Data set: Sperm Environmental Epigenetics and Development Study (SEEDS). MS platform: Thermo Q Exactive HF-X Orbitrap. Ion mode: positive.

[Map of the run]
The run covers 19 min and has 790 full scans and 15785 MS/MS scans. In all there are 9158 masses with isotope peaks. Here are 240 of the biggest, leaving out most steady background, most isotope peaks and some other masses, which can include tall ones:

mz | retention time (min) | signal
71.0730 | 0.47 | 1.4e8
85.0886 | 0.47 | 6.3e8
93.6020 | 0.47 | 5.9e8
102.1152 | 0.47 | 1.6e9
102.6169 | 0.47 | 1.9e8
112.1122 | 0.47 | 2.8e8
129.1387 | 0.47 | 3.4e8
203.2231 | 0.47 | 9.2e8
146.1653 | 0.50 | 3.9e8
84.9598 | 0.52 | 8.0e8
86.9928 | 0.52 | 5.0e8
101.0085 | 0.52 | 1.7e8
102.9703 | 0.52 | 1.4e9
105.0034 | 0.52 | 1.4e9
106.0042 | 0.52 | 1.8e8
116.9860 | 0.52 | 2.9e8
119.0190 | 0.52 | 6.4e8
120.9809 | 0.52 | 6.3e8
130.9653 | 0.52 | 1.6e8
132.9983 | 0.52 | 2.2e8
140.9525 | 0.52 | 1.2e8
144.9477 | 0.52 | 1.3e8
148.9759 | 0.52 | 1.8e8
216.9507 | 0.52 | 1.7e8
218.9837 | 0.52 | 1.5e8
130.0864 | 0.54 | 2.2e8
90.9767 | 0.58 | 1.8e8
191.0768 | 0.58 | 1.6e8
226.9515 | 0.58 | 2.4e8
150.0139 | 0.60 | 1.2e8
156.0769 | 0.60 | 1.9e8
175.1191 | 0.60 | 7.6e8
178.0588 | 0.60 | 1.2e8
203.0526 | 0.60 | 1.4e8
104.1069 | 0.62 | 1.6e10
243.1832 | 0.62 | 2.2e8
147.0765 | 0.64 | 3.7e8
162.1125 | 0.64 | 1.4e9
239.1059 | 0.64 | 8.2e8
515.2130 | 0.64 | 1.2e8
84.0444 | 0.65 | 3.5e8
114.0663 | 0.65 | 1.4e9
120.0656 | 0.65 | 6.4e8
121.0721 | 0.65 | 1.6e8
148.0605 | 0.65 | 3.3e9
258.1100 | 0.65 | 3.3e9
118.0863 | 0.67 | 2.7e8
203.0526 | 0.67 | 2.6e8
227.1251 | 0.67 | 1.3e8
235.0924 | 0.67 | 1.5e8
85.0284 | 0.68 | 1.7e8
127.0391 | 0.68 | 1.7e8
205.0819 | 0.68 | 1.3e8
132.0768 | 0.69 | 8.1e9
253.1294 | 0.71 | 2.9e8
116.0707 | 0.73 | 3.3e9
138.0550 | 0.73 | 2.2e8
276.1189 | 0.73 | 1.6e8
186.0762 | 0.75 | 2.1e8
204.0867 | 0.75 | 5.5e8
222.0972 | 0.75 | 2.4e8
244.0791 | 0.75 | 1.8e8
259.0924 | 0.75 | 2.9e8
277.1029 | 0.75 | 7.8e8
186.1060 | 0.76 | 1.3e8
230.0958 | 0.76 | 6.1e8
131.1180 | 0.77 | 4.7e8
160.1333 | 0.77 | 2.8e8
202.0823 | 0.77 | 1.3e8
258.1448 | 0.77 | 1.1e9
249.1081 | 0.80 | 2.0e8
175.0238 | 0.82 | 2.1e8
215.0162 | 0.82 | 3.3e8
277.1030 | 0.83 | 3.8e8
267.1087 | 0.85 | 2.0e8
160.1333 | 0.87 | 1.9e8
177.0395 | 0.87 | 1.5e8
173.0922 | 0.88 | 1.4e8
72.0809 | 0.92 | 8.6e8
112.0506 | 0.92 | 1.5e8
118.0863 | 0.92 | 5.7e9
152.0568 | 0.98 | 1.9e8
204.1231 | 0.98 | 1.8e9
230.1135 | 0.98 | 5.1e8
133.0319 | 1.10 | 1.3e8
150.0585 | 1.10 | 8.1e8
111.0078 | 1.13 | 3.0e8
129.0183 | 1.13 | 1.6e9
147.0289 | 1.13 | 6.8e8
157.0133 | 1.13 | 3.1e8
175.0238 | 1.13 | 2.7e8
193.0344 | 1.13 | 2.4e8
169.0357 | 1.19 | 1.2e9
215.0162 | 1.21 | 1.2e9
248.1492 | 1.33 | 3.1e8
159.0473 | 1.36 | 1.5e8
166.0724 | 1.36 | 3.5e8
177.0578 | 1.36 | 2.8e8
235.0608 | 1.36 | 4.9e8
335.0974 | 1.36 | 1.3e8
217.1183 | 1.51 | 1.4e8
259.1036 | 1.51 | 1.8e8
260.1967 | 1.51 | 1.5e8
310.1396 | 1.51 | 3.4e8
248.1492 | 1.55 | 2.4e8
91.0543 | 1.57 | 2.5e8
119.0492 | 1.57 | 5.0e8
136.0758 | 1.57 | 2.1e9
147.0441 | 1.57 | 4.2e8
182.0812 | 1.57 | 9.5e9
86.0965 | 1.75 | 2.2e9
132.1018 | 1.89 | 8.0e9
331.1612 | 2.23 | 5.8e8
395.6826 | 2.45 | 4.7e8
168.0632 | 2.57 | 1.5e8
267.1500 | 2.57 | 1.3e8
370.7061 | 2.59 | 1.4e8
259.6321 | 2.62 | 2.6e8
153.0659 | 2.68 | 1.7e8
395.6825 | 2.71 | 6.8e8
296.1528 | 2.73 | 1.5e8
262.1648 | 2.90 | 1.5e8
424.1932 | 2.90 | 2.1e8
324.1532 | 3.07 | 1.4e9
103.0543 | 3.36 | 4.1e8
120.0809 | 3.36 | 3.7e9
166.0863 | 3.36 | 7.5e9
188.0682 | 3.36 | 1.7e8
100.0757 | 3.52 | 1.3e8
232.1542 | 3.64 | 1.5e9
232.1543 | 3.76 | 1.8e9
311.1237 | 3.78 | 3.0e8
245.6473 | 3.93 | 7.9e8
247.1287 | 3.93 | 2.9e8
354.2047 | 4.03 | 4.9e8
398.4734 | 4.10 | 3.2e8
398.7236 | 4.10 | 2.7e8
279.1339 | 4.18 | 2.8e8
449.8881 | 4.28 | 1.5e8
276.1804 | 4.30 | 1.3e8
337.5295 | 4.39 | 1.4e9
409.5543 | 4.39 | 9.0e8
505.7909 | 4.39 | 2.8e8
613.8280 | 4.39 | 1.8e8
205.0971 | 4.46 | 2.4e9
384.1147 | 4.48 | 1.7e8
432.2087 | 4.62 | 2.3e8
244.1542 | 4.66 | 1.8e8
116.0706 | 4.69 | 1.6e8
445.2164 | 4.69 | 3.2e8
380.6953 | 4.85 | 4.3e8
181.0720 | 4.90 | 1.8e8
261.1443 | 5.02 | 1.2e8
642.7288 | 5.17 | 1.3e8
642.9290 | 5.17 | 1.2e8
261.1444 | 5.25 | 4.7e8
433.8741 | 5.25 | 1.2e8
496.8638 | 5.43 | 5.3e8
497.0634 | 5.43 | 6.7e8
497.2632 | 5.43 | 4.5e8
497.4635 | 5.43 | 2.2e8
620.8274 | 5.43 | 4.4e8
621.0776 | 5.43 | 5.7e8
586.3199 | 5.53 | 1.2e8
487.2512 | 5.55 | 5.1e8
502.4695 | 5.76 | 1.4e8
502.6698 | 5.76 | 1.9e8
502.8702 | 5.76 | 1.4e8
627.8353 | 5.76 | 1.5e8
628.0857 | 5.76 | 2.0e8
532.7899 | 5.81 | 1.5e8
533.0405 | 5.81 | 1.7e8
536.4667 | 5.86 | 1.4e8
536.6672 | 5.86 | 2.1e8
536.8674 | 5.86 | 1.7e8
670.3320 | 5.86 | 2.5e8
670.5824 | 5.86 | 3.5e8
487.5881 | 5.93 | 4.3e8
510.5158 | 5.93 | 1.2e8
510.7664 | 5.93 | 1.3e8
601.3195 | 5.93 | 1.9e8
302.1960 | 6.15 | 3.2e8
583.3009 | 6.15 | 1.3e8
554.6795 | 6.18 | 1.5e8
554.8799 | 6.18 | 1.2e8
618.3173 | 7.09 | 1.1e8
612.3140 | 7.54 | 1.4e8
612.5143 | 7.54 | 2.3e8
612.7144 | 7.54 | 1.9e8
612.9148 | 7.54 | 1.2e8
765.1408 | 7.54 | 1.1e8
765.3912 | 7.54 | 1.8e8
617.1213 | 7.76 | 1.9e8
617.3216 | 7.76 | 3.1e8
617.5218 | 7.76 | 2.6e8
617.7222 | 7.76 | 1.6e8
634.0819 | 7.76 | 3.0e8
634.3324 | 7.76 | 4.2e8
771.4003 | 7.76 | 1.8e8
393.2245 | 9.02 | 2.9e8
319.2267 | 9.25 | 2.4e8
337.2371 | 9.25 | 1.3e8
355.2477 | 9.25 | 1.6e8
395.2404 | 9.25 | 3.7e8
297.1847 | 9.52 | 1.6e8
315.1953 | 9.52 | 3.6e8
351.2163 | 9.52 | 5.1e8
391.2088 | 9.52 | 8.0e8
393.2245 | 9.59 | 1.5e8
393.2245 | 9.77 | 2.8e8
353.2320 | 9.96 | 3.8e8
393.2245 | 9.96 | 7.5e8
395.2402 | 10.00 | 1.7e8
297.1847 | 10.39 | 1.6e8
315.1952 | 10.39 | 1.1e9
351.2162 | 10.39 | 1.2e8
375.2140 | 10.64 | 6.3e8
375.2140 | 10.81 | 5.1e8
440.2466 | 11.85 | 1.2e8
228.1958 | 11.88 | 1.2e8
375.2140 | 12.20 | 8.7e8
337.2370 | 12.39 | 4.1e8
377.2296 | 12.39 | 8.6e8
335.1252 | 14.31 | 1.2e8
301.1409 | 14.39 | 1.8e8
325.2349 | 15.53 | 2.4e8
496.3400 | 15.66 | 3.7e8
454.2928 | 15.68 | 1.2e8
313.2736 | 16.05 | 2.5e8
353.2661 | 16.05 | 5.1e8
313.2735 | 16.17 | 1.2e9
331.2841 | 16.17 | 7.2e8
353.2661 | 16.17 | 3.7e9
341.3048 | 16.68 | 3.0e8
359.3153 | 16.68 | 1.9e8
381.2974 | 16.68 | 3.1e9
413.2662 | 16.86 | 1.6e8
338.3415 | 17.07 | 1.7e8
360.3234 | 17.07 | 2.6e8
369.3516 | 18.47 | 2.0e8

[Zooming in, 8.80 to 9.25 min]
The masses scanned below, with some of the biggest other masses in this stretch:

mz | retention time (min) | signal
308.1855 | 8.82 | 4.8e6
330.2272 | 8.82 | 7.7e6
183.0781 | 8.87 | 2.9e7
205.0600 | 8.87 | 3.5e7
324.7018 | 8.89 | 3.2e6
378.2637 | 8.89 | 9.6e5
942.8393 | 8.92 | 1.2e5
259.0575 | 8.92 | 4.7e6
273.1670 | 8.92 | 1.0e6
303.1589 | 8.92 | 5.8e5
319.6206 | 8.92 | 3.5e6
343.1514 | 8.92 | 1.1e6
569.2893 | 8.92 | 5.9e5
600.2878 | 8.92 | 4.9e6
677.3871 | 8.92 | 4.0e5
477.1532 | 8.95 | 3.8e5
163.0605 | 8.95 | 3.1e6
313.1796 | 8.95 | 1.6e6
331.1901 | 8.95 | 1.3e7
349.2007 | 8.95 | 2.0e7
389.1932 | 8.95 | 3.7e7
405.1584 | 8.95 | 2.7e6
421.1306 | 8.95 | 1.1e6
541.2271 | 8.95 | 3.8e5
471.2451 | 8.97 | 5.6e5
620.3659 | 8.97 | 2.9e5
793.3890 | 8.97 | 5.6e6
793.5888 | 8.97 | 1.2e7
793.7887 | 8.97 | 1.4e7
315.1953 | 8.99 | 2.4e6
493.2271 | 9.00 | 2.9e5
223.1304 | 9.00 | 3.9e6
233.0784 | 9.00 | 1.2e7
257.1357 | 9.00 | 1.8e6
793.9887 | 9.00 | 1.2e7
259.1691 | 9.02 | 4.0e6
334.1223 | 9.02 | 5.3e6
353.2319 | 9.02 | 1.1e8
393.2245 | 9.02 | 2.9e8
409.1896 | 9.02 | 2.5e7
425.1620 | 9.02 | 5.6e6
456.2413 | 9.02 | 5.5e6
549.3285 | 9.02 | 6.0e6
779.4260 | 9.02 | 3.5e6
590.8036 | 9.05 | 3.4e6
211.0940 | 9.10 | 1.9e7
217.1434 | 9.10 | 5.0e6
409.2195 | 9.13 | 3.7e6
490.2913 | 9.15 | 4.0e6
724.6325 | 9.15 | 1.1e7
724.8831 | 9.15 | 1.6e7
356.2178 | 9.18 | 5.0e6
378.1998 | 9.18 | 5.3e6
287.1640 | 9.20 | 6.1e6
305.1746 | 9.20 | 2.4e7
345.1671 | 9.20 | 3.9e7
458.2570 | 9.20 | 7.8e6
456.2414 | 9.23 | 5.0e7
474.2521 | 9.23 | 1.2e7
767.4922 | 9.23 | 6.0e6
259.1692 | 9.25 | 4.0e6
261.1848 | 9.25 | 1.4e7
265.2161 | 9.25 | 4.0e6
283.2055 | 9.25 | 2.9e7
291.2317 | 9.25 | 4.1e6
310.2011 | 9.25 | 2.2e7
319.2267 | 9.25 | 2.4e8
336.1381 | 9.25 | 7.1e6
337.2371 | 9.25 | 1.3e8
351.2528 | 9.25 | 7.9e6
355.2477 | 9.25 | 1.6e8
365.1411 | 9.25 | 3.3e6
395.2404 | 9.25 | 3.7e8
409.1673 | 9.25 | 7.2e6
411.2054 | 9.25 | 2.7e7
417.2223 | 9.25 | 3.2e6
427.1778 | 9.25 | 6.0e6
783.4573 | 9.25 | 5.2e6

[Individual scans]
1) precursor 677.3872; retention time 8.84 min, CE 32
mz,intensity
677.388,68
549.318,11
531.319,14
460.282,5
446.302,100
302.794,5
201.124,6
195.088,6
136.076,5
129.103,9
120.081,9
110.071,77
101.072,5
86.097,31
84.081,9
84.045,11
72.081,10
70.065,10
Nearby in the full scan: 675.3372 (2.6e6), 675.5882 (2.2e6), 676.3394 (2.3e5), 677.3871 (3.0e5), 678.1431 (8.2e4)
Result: Ion formula probably C33H53N6O9+. Another ion of the same compound would help confirm this.
Peaks:
- m/z 677.388 C33H53N6O9+ (precursor)
- m/z 531.319 C28H43N4O6+
- m/z 460.282 C25H38N3O5+
- m/z 446.302 C25H40N3O4+
- m/z 201.124 C9H17N2O3+
- m/z 195.088 C8H11N4O2+
- m/z 136.076 C8H10NO+
- m/z 129.103 C6H13N2O+
- m/z 120.081 C8H10N+
- m/z 110.071 C5H8N3+
- m/z 101.072 C4H9N2O+
- m/z 86.097 C5H12N+
- m/z 84.081 C5H10N+
- m/z 84.045 C4H6NO+
- m/z 72.081 C4H10N+
- m/z 70.065 C4H8N+

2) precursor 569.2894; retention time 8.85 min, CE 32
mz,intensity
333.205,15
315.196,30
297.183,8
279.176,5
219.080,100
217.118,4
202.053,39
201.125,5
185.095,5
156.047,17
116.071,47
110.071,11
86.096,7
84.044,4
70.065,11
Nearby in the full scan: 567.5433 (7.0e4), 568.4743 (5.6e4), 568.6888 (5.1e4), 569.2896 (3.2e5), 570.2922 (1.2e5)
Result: By mass alone: 116.071 C5H10NO2+, 110.071 C5H8N3+, 86.096 C5H12N+, 70.065 C4H8N+. No formula scored well. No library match.

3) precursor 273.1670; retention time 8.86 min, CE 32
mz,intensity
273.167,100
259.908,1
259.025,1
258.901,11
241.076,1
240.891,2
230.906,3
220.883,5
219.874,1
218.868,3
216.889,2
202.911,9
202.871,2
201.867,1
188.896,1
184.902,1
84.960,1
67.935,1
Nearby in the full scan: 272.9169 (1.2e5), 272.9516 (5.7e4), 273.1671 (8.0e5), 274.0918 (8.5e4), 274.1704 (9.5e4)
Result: Reads as inorganic or metal-containing ion.

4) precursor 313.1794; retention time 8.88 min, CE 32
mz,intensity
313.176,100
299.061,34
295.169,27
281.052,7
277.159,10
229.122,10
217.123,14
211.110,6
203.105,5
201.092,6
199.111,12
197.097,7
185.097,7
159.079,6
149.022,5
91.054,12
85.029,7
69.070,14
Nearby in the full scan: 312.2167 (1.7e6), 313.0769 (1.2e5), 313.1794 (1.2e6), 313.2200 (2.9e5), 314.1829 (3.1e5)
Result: Mass differences fit H2O to 295.169, 2 H2O to 277.159. By mass alone: 91.054 C7H7+, 85.029 C4H5O2+, 69.070 C5H9+. No formula scored well. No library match.

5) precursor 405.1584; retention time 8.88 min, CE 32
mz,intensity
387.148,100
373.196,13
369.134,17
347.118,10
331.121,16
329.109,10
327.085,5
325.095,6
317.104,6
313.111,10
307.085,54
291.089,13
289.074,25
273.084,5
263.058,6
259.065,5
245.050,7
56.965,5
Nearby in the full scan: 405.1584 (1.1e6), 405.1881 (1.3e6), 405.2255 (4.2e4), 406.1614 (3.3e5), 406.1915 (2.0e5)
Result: Mass differences fit H2O to 387.148. No formula scored well. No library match. The spectrum may be mixed.

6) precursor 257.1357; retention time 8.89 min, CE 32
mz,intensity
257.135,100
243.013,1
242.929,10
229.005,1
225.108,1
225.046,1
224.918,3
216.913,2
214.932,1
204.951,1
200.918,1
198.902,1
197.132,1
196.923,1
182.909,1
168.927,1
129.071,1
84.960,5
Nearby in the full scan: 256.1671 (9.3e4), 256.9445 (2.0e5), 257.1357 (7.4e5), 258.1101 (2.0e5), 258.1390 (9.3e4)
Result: Reads as inorganic or metal-containing ion.

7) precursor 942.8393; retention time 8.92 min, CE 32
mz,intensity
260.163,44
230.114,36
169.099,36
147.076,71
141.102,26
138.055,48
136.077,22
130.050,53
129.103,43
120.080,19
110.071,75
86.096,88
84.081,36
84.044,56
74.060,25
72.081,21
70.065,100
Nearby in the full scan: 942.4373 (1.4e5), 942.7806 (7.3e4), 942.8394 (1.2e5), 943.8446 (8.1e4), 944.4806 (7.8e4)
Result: By mass alone: 147.076 C5H11N2O3+, 141.102 C7H13N2O+, 138.055 C7H8NO2+, 130.050 C5H8NO3+, 129.103 C6H13N2O+, 120.080 C8H10N+, 110.071 C5H8N3+, 86.096 C5H12N+, 84.081 C5H10N+, 84.044 C4H6NO+, 74.060 C3H8NO+, 72.081 C4H10N+, 70.065 C4H8N+. No formula scored well. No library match. The spectrum may be mixed.

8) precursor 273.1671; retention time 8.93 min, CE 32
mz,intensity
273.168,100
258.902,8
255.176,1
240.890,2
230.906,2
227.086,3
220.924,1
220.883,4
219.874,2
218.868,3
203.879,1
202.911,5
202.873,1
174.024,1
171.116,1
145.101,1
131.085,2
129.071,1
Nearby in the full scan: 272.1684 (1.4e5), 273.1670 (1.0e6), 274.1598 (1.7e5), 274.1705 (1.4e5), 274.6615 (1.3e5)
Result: Ion formula probably C18H23O2+. The selected precursor is its M+2 isotope peak.

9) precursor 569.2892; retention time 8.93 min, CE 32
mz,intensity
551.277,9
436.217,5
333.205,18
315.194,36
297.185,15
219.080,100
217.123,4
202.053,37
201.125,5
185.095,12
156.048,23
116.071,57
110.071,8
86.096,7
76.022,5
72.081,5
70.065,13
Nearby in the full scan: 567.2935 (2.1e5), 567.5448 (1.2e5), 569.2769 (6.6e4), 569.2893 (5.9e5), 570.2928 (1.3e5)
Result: By mass alone: 116.071 C5H10NO2+, 110.071 C5H8N3+, 86.096 C5H12N+, 70.065 C4H8N+. No formula scored well. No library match.

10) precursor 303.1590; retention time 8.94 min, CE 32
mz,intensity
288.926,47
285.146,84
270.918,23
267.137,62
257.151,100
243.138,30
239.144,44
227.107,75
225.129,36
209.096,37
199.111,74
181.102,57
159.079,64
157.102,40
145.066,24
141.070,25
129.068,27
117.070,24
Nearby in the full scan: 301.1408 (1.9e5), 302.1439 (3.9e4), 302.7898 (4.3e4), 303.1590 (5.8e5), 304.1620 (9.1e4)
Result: Mass differences fit C2H4O2 to 243.138, CH2O2 + H2O to 239.144, C6H10O4 to 157.102. By mass alone: 157.102 C12H13+, 141.070 C11H9+, 117.070 C9H9+. No formula scored well. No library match.

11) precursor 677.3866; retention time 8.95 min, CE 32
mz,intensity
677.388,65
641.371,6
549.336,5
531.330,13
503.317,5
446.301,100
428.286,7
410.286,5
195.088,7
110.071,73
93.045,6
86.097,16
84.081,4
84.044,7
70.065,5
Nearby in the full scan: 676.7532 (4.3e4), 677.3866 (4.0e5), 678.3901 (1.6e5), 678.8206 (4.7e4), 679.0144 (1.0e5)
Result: Ion formula probably C33H53N6O9+. Another ion of the same compound would help confirm this.
Peaks:
- m/z 677.388 C33H53N6O9+ (precursor)
- m/z 531.330 C27H43N6O5+
- m/z 446.301 C25H40N3O4+
- m/z 195.088 C8H11N4O2+
- m/z 110.071 C5H8N3+
- m/z 93.045 C5H5N2+
- m/z 86.097 C5H12N+
- m/z 84.081 C5H10N+
- m/z 84.044 C4H6NO+
- m/z 70.065 C4H8N+

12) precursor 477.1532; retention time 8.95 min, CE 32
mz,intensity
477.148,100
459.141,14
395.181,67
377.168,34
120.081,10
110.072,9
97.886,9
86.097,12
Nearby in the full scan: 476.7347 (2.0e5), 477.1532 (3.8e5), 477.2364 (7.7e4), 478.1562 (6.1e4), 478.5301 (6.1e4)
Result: By mass alone: 110.072 C5H8N3+, 86.097 C5H12N+. No formula scored well. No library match.

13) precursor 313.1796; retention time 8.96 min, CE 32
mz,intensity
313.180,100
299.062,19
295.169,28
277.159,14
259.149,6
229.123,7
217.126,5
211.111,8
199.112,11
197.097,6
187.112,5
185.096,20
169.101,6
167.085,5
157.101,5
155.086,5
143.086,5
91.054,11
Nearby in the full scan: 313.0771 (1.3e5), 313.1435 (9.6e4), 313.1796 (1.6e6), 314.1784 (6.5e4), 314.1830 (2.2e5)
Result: Mass differences fit H2O to 295.169, 2 H2O to 277.159, 3 H2O to 259.149. By mass alone: 169.101 C13H13+, 157.101 C12H13+, 155.086 C12H11+, 91.054 C7H7+. No formula scored well. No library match.

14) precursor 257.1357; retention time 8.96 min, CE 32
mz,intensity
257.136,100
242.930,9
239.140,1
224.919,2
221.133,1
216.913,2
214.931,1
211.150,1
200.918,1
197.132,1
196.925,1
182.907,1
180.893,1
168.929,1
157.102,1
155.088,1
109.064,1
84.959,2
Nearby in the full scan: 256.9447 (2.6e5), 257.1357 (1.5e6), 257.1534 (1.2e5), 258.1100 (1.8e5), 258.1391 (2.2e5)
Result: Reads as inorganic or metal-containing ion.

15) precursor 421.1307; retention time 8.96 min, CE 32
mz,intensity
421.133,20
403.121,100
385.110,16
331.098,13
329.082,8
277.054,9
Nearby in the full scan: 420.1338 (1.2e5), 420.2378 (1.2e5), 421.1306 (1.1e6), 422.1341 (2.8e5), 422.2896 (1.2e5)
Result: Mass differences fit H2O to 403.121, 2 H2O to 385.110. No formula scored well. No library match.

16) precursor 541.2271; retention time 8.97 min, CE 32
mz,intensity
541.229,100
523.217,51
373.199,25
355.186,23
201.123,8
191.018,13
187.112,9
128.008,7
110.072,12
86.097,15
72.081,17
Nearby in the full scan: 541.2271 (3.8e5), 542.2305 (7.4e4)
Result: Mass differences fit H2O to 523.217. By mass alone: 86.097 C5H12N+, 72.081 C4H10N+. No formula scored well. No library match.

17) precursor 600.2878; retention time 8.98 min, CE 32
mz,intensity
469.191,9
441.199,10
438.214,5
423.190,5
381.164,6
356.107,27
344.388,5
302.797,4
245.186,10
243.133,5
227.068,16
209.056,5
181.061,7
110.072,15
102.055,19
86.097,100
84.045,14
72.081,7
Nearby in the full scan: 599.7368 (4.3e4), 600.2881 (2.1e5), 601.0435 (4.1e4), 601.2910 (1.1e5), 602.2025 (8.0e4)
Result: C26H42N5O11+; most likely C26H41N5O11 as [M+H]+. No structure assigned.
Peaks:
- m/z 441.199 C19H29N4O8+
- m/z 438.214 C23H28N5O4+
- m/z 423.190 C24H27N2O5+
- m/z 245.186 C12H25N2O3+
- m/z 209.056 C9H9N2O4+
- m/z 181.061 C8H9N2O3+
- m/z 110.072 C5H8N3+
- m/z 102.055 C4H8NO2+
- m/z 86.097 C5H12N+
- m/z 84.045 C4H6NO+
- m/z 72.081 C4H10N+

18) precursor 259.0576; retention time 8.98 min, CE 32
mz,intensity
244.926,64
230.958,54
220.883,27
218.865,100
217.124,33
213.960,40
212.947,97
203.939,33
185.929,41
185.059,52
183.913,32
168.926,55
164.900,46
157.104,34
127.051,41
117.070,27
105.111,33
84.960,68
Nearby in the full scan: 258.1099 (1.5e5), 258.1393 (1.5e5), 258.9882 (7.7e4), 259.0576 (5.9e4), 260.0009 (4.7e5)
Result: Reads as inorganic or metal-containing ion. The spectrum may be mixed.

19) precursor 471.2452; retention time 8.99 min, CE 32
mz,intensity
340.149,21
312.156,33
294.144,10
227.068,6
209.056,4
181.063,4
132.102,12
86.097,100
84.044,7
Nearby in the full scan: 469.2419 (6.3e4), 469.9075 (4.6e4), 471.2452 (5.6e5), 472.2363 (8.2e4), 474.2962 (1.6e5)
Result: Ion formula probably C21H35N4O8+.
Peaks:
- m/z 340.149 C15H22N3O6+
- m/z 312.156 C14H22N3O5+
- m/z 209.056 C9H9N2O4+
- m/z 132.102 C6H14NO2+
- m/z 86.097 C5H12N+
- m/z 84.044 C4H6NO+

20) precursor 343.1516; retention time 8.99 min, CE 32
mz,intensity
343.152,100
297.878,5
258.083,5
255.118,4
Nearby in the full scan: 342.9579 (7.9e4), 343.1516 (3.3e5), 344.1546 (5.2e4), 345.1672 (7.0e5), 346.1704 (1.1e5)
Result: Ion formula probably C18H24NaO5+. A better scan would help confirm this.

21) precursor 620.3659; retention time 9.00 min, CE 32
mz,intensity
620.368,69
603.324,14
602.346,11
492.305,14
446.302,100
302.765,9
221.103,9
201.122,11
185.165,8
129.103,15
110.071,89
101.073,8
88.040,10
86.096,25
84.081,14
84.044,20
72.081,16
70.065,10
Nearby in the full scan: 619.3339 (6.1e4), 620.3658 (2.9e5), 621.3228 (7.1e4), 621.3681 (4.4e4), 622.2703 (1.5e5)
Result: By mass alone: 129.103 C6H13N2O+, 110.071 C5H8N3+, 88.040 C3H6NO2+, 86.096 C5H12N+, 84.081 C5H10N+, 84.044 C4H6NO+, 72.081 C4H10N+, 70.065 C4H8N+. Formula candidates: C31H50N5O8+ 0.26. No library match.

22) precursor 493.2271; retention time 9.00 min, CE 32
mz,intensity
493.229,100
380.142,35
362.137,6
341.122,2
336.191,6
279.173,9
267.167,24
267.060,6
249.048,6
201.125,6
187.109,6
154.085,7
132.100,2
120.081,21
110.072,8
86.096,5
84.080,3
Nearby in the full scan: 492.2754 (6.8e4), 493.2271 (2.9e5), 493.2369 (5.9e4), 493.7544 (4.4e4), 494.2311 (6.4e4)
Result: Ion formula probably C21H34N4NaO8+. Another ion of the same compound would help confirm this.
Peaks:
- m/z 493.229 C21H34N4NaO8+ (precursor)
- m/z 380.142 C15H23N3NaO7+
- m/z 341.122 C14H22NaO8+
- m/z 279.173 C18H24NaO+
- m/z 267.167 C9H23N4O5+
- m/z 249.048 C9H10N2NaO5+
- m/z 201.125 C12H18NaO+
- m/z 154.085 C6H13NNaO2+
- m/z 120.081 C8H10N+
- m/z 110.072 C5H8N3+
- m/z 86.096 C5H12N+
- m/z 84.080 C5H10N+

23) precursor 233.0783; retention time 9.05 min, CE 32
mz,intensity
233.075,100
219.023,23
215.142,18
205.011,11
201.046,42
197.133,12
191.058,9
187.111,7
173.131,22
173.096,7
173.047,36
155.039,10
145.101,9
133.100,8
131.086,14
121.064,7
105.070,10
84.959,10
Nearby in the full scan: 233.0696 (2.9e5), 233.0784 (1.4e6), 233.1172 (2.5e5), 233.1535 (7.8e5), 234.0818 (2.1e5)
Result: By mass alone: 131.086 C10H11+, 105.070 C8H9+. No formula scored well. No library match. The spectrum may be mixed.

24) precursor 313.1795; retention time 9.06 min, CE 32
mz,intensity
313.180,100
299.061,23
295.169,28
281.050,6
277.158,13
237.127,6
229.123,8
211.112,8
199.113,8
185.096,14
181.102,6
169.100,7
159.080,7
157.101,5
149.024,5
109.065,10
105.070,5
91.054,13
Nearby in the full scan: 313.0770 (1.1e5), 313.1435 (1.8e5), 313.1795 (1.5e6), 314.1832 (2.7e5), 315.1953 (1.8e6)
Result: Mass differences fit H2O to 295.169, 2 H2O to 277.158. By mass alone: 157.101 C12H13+, 109.065 C7H9O+, 105.070 C8H9+, 91.054 C7H7+. No formula scored well. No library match.

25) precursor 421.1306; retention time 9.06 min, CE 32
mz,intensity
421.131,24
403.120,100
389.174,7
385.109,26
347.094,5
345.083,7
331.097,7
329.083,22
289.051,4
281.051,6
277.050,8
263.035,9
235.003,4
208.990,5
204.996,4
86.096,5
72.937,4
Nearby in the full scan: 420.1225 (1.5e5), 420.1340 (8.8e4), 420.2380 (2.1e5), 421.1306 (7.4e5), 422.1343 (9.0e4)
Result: Mass differences fit H2O to 403.120, 2 H2O to 385.109. Formula candidates: C16H26ClN4O5S+ 0.11. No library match.

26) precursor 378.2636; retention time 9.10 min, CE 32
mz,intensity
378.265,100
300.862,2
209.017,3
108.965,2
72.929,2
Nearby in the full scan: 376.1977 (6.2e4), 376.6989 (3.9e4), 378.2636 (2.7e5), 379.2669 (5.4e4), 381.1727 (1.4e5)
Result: Ion formula probably C22H36NO4+.

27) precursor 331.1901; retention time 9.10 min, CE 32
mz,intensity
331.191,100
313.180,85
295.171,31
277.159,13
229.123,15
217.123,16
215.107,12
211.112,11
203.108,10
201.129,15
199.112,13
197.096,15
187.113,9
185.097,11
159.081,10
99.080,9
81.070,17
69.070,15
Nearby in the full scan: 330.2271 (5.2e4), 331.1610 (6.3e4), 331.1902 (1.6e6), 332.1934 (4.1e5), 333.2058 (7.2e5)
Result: Ion formula C20H27O4+; adduct and structure open.
Peaks:
- m/z 331.191 C20H27O4+ (precursor)
- m/z 313.180 C20H25O3+ loss of H2O
- m/z 277.159 C20H21O+ loss of 3 H2O
- m/z 229.123 C15H17O2+
- m/z 217.123 C14H17O2+
- m/z 215.107 C14H15O2+
- m/z 211.112 C15H15O+
- m/z 199.112 C14H15O+
- m/z 197.096 C14H13O+
- m/z 185.097 C13H13O+
- m/z 159.081 C11H11O+
- m/z 99.080 C6H11O+
- m/z 81.070 C6H9+
- m/z 69.070 C5H9+

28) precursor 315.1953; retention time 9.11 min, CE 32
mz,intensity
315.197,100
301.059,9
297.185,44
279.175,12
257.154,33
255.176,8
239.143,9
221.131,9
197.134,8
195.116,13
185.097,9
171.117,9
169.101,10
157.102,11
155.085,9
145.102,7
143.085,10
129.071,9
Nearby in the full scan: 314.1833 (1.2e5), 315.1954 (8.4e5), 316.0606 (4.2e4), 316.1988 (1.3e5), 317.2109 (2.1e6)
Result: Ion formula C20H27O3+; adduct and structure open.
Peaks:
- m/z 315.197 C20H27O3+ (precursor)
- m/z 297.185 C20H25O2+ loss of H2O
- m/z 279.175 C20H23O+ loss of 2 H2O
- m/z 257.154 C17H21O2+ loss of C3H6O
- m/z 239.143 C17H19O+ loss of C3H8O2
- m/z 185.097 C13H13O+
- m/z 171.117 C13H15+
- m/z 169.101 C13H13+
- m/z 157.102 C12H13+
- m/z 155.085 C12H11+
- m/z 145.102 C11H13+
- m/z 143.085 C11H11+
- m/z 129.071 C10H9+

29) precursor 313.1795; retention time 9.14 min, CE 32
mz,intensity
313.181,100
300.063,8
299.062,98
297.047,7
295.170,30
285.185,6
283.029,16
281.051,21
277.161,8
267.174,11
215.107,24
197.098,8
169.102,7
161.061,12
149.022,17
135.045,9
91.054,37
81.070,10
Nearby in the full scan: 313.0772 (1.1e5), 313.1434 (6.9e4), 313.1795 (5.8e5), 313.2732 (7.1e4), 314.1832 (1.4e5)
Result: Mass differences fit H2O to 295.170, CH2O2 to 267.174. By mass alone: 169.102 C13H13+, 91.054 C7H7+, 81.070 C6H9+. No formula scored well. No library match.

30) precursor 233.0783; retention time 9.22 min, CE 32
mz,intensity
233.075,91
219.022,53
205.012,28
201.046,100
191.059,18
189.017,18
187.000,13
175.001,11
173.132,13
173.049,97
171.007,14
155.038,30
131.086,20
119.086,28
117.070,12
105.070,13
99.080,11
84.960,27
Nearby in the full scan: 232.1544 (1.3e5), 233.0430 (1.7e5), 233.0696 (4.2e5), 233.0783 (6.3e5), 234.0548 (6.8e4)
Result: By mass alone: 131.086 C10H11+, 119.086 C9H11+, 117.070 C9H9+, 105.070 C8H9+, 99.080 C6H11O+. No formula scored well. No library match. The spectrum may be mixed.

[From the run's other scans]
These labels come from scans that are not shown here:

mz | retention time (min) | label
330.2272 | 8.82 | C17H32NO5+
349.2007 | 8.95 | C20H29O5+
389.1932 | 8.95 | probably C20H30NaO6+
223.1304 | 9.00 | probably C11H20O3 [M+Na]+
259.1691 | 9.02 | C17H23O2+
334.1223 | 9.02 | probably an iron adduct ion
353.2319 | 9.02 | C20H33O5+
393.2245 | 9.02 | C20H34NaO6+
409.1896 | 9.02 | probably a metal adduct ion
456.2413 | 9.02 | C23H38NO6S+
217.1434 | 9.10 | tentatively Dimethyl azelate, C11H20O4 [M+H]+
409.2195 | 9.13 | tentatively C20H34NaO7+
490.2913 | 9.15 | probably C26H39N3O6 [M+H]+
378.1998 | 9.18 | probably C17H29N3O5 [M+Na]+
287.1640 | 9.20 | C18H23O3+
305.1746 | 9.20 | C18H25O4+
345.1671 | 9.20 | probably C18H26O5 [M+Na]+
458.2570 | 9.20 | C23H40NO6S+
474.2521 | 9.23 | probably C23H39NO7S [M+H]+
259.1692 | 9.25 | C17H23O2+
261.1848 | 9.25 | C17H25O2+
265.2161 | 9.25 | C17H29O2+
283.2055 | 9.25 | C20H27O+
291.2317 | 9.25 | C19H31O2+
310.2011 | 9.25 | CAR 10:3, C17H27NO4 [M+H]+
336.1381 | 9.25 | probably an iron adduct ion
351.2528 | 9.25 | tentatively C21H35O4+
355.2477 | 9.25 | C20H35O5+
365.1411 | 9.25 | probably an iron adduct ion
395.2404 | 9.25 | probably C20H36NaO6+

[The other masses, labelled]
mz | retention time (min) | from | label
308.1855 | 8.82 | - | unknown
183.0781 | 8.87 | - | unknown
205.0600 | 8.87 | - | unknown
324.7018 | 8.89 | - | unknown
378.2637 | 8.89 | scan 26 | tentatively C22H36NO4+
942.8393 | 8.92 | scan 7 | unknown
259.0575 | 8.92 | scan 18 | probably an inorganic or metal-containing ion
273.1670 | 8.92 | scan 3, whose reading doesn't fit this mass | unknown
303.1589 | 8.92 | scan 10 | unknown
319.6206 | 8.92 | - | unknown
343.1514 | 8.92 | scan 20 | tentatively C18H24NaO5+
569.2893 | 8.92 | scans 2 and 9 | unknown
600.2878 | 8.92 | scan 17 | probably C26H41N5O11 [M+H]+
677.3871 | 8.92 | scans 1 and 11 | tentatively C33H53N6O9+
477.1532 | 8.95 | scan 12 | unknown
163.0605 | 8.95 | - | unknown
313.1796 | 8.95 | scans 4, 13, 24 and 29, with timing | probably [M+H-2H2O]+ of the molecule that gives 349.2007 (C20H28O5)
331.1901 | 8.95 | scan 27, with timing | probably [M+H-H2O]+ of the molecule that gives 349.2007 (C20H28O5)
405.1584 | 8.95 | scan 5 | unknown
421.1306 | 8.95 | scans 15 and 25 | unknown
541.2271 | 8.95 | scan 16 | unknown
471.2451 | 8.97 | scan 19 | tentatively C21H35N4O8+
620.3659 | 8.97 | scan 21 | unknown
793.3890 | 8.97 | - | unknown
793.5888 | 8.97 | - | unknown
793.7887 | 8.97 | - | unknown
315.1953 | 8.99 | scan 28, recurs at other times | C20H27O3+ (perhaps background, or a peak's tail)
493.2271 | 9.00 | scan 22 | tentatively C21H34N4NaO8+
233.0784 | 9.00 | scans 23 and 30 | unknown
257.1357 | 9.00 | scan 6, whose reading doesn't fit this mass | unknown
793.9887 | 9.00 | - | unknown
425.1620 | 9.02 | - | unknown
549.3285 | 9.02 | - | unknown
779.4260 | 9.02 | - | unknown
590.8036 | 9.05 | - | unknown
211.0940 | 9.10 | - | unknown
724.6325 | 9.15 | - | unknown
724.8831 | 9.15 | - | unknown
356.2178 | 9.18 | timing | probably [M+H]+ of the molecule that gives 378.1998 (C17H29N3O5)
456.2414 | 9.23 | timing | probably [M+H-H2O]+ of the molecule that gives 474.2521 (C23H39NO7S)
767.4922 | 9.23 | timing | probably [2M+Na]+ of the molecule that gives 395.2404 (C20H36O6)
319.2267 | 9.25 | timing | probably [M+H-2H2O]+ of the molecule that gives 355.2477 (C20H34O5)
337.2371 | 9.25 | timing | probably [M+H-H2O]+ of the molecule that gives 355.2477 (C20H34O5)
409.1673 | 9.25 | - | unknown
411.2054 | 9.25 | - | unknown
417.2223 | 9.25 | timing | probably [M+2Na-H]+ of the molecule that gives 395.2404 (C20H36O6)
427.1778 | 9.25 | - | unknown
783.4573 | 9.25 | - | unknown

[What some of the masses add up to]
- At 8.95 min, 3 masses probably come from one molecule, C20H28O5: 349.2007 [M+H]+, 331.1901 [M+H-H2O]+ and 313.1796 [M+H-2H2O]+.
- At 9.18 min, 2 masses probably come from one molecule, C17H29N3O5: 378.1998 [M+Na]+ and 356.2178 [M+H]+.
- At 9.23 min, 2 masses probably come from one molecule, C23H39NO7S: 474.2521 [M+H]+ and 456.2414 [M+H-H2O]+.
- At 9.25 min, 3 masses probably come from one molecule, C20H36O6: 395.2404 [M+Na]+, 417.2223 [M+2Na-H]+ and 767.4922 [2M+Na]+.
- At 9.25 min, 3 masses probably come from one molecule, C20H34O5: 355.2477 [M+H]+, 337.2371 [M+H-H2O]+ and 319.2267 [M+H-2H2O]+.